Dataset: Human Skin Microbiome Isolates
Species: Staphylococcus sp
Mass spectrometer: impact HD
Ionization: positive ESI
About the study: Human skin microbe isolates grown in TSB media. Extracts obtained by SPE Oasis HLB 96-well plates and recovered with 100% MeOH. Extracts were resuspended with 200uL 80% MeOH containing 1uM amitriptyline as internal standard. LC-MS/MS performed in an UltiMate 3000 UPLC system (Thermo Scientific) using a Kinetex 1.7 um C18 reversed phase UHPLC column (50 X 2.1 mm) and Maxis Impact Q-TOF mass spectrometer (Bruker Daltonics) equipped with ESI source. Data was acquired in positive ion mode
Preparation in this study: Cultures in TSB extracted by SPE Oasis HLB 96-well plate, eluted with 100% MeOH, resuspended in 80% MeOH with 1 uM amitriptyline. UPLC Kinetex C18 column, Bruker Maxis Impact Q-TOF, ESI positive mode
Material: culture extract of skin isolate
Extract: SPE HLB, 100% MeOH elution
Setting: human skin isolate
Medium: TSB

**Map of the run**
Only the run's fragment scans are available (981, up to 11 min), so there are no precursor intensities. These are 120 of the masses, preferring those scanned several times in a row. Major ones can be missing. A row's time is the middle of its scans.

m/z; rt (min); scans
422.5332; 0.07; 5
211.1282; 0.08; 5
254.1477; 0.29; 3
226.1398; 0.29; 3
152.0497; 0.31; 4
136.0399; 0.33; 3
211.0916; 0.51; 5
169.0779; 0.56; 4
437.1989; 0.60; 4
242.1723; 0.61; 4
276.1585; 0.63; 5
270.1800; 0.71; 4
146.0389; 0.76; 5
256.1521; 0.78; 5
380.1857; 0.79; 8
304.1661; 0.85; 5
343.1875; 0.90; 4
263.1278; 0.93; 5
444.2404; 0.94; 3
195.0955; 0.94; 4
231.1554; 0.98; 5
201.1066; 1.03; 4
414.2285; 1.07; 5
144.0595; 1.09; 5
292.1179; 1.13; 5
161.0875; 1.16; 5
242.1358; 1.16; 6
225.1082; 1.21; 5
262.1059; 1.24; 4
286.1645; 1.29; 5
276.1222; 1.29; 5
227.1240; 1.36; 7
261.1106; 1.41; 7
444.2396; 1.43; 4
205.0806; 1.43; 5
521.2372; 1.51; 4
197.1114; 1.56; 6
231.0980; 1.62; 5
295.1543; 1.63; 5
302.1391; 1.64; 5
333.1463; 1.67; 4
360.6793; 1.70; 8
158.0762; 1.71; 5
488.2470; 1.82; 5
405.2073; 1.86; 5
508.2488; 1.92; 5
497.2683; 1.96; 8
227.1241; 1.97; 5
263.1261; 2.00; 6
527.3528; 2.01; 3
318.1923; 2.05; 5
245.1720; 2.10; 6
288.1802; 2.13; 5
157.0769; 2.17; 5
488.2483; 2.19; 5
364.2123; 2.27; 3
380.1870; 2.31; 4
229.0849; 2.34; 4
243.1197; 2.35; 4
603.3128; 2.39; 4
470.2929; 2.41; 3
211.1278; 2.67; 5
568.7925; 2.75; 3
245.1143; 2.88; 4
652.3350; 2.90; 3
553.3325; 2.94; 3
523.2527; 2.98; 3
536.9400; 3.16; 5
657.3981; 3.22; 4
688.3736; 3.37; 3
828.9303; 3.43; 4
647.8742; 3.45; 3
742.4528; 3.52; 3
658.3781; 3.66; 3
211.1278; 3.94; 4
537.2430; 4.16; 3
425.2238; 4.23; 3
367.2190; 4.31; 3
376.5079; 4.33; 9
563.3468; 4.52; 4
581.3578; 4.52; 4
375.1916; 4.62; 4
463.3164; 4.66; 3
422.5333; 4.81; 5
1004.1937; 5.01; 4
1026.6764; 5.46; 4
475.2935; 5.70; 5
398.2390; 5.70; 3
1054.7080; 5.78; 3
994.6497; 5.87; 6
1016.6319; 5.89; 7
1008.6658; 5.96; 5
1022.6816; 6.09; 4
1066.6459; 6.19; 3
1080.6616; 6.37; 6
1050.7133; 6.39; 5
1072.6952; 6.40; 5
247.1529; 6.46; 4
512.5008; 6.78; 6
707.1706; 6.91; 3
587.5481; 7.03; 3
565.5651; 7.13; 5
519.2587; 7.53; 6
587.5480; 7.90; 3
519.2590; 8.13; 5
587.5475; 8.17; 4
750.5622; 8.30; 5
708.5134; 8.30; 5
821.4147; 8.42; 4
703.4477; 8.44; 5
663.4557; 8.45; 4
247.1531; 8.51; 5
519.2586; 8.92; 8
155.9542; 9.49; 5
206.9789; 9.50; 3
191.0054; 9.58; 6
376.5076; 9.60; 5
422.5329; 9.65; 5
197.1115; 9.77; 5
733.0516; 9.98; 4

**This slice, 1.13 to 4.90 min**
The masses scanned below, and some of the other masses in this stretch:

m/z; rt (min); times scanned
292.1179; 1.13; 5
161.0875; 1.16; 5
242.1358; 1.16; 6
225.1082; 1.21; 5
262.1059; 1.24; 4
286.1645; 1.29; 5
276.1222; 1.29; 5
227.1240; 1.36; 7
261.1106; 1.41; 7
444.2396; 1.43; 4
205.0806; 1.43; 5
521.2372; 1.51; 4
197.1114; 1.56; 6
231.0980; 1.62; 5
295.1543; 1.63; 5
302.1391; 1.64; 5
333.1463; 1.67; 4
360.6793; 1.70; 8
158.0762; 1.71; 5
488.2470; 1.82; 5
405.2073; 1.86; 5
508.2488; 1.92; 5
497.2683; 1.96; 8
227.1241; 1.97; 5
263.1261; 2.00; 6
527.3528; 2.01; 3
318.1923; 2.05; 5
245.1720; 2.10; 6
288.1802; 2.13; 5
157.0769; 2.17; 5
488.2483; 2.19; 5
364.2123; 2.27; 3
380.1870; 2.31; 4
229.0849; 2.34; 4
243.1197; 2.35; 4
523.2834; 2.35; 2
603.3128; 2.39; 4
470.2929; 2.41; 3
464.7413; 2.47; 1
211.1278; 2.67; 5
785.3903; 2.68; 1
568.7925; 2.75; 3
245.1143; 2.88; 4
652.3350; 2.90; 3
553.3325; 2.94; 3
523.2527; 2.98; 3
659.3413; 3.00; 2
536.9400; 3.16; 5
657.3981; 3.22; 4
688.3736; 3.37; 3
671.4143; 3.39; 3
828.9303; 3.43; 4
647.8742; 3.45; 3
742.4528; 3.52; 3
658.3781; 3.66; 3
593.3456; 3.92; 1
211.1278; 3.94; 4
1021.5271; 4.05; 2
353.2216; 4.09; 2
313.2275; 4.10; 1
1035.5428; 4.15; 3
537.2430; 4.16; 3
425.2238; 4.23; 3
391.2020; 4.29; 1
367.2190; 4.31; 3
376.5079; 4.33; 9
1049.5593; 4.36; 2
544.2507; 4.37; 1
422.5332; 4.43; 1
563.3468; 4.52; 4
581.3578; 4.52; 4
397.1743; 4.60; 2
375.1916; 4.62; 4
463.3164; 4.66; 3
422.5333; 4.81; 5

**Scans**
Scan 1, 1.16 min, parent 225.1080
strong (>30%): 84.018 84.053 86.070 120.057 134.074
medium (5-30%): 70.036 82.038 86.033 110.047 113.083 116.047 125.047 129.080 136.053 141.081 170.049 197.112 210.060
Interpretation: Losses from the precursor: CO to 197.112. By mass alone: 113.083 C4H9N4+.

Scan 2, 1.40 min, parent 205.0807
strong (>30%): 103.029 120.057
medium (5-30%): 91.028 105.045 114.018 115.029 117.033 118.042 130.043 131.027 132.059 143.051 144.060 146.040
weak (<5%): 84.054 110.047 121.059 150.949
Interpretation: By mass alone: 114.018 C4H4NO3+, 105.045 C6H5N2+.

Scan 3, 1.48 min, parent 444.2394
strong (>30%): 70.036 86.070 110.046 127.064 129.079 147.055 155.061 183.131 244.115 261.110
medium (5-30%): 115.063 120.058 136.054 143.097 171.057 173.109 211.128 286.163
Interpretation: Unknown.

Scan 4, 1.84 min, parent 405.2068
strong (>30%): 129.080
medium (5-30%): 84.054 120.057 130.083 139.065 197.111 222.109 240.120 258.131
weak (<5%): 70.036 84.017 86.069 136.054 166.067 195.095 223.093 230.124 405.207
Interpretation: Reads as magnesium adduct ion (MgC14H34N2O8Na+).

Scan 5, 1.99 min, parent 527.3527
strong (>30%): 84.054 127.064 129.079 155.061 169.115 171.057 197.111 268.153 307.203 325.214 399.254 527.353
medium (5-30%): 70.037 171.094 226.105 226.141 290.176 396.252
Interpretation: No annotation.

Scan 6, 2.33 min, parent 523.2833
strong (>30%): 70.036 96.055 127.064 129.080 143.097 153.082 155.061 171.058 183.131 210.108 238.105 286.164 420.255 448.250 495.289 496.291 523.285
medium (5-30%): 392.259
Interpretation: Losses from the precursor: C2H5NO2 to 448.250.

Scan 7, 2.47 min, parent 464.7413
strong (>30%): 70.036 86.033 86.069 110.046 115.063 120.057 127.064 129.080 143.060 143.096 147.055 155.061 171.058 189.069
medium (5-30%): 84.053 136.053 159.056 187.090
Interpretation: By mass alone: 143.060 C9H7N2+.

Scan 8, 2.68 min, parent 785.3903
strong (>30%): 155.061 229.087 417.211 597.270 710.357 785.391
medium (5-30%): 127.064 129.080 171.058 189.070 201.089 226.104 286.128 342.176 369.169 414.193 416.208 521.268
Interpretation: Losses from the precursor: C2H5NO2 to 710.357.

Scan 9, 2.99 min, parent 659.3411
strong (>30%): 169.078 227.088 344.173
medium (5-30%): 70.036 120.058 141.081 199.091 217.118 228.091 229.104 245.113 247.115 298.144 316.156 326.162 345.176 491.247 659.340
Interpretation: Ion formula probably C32H47N6O9+. The call may need more than this one scan.
Candidates for C32H46N6O9 [M+H]+, with the chance of each: CC(N)C(=O)N1CCCC1C(=O)NC(Cc1ccccc1)C(=O)N1CCCC1C(=O)NC(CCC(=O)O)C(=O)NC(C(=O)O)C(C)C (in silico), p=0.15; not listed, p=0.85

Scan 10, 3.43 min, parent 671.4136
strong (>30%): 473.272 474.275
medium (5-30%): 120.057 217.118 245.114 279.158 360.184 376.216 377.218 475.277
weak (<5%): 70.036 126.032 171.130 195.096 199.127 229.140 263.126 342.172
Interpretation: Ion formula probably C35H55N6O7+. The call may need more than this one scan.

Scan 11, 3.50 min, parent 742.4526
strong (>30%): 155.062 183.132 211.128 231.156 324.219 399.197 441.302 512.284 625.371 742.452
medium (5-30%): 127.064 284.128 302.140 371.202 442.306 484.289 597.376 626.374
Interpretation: Ion formula probably C38H60N7O8+. The call may need more than this one scan.
Candidates for C38H59N7O8 [M+H]+, with the chance of each: CCC(C)C(NC(=O)C(NC(=O)C1CCCN1C(=O)C(Cc1ccccc1)NC(=O)C1CCCN1C(=O)CN)C(C)CC)C(=O)NC(C(=O)O)C(C)C, p=0.11; CCC(C)C(NC(=O)C1CCCN1C(=O)C(Cc1ccccc1)NC(=O)C1CCCN1C(=O)CN)C(=O)NC(CC(C)C)C(=O)NC(C(=O)O)C(C)C, p=0.06; not listed, p=0.83

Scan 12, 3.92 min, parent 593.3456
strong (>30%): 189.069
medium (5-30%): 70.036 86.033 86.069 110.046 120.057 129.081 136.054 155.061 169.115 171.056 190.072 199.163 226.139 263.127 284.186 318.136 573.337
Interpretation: Losses from the precursor: HF to 573.337. By mass alone: 155.061 C10H7N2+.

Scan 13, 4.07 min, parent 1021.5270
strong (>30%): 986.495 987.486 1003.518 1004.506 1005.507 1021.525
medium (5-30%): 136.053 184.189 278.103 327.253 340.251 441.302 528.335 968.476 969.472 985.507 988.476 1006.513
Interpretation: No annotation.

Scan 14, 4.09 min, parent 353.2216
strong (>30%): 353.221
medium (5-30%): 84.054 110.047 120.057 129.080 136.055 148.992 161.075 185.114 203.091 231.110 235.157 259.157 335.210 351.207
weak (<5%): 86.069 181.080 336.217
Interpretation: Losses from the precursor: H2O to 335.210.

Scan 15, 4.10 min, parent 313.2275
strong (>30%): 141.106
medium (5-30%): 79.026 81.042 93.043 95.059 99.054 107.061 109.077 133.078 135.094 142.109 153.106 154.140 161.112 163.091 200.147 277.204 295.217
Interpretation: Losses from the precursor: H2O to 295.217. By mass alone: 107.061 C6H7N2+.

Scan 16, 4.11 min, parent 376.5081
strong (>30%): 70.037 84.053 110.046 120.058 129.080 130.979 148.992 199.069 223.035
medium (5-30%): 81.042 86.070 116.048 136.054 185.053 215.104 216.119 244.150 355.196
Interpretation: Likely inorganic or metal-containing ion. This scan alone may not settle the call.

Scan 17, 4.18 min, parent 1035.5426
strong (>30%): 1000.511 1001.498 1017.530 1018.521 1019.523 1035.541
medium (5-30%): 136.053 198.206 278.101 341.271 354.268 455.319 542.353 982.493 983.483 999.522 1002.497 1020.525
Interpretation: Losses from the precursor: H2O to 1017.530.

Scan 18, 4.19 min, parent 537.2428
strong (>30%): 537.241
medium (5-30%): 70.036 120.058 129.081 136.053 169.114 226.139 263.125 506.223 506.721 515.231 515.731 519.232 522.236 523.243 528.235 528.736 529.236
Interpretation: Losses from the precursor: H2O to 519.232.

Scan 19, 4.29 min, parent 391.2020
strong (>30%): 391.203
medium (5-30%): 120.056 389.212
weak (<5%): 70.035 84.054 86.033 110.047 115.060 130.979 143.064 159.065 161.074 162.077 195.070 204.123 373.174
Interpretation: By mass alone: 162.077 C7H8N5+, 159.065 C7H11O4+.

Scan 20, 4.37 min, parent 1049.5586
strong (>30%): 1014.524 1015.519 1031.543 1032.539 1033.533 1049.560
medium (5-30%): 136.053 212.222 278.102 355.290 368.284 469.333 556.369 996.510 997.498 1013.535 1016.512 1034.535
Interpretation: Losses from the precursor: 2 H2O to 1013.535. Ion formula probably C54H73N12O10+. This scan alone may not settle the call.

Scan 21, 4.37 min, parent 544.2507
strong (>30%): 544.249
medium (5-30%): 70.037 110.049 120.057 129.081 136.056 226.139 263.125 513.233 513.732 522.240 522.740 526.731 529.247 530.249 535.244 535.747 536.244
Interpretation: No annotation.

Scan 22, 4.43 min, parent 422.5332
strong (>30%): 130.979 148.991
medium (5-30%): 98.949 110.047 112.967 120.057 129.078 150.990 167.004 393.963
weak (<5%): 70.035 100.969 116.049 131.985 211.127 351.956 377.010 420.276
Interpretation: Likely inorganic or metal-containing ion.

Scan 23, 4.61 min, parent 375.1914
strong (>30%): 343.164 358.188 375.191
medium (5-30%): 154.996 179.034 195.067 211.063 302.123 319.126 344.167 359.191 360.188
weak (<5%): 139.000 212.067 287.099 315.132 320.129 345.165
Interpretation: Losses from the precursor: CH4O to 343.164. Formula candidates: C20H27N2O5+, score 0.08.

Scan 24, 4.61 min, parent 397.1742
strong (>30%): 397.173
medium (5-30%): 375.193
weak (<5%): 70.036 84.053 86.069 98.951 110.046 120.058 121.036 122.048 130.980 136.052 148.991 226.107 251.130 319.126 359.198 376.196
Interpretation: Losses from the precursor: C6H6 to 319.126. Ion formula probably C20H26N2NaO5+. This scan alone may not settle the call.

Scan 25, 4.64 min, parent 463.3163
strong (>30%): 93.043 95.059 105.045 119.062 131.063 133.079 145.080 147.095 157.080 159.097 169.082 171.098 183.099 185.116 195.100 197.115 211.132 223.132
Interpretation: Not annotated.

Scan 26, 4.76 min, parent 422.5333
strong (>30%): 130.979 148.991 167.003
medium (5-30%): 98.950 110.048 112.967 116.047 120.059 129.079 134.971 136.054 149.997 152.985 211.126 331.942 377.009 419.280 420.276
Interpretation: Likely inorganic or metal-containing ion.

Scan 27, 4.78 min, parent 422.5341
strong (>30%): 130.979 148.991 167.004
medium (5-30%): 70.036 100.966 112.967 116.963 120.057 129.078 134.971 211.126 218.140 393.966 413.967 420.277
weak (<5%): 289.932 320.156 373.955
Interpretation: Likely inorganic or metal-containing ion.

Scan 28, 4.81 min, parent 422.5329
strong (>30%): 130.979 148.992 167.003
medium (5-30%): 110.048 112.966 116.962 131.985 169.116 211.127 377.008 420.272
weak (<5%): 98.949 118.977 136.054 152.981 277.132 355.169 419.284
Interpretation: Likely inorganic or metal-containing ion.

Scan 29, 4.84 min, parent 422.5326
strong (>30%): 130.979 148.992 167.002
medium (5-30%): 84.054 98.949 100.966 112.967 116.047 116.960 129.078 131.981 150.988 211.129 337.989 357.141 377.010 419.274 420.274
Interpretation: Likely inorganic or metal-containing ion.

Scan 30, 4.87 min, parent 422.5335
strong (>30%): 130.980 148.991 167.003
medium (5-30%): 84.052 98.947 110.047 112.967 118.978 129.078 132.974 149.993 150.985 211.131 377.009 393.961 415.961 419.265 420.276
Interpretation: Likely inorganic or metal-containing ion.

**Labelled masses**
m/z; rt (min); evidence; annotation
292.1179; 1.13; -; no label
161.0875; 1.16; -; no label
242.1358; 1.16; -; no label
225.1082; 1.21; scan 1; no label
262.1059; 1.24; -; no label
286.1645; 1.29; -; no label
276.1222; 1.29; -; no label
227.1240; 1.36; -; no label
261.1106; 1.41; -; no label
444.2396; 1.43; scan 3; no label
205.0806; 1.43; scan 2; no label
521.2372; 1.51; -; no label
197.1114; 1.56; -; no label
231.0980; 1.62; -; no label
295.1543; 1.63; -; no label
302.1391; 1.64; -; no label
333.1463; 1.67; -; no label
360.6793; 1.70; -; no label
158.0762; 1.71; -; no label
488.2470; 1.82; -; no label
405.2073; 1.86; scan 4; probably a magnesium adduct ion
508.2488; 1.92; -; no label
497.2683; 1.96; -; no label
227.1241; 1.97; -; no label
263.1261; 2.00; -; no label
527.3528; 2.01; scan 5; no label
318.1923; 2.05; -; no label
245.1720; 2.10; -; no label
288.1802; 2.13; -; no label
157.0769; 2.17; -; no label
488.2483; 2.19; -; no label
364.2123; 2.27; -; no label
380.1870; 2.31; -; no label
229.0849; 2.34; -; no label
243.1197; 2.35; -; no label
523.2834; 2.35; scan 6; no label
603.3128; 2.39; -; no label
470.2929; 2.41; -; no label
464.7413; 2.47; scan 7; no label
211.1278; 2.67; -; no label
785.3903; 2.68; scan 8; no label
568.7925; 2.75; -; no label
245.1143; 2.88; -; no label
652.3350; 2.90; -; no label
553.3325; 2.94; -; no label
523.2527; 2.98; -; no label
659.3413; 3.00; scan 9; tentatively C32H47N6O9+
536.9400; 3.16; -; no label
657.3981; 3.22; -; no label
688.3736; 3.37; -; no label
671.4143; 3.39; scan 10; tentatively C35H55N6O7+
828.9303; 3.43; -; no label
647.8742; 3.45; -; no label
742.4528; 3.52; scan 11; tentatively C38H60N7O8+
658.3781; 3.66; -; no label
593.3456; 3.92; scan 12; no label
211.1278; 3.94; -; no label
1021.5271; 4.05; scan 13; no label
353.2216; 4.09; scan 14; no label
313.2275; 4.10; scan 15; no label
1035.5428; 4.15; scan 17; no label
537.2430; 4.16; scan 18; no label
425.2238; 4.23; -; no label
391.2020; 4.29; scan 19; no label
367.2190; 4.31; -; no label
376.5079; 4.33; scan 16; probably an inorganic or metal-containing ion
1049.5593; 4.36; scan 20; tentatively C54H73N12O10+
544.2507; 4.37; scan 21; no label
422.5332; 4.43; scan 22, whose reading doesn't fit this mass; no label
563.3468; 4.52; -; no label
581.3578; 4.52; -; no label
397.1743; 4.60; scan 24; tentatively C20H26N2NaO5+
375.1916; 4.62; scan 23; no label
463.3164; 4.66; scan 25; no label
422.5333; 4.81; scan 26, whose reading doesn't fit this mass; no label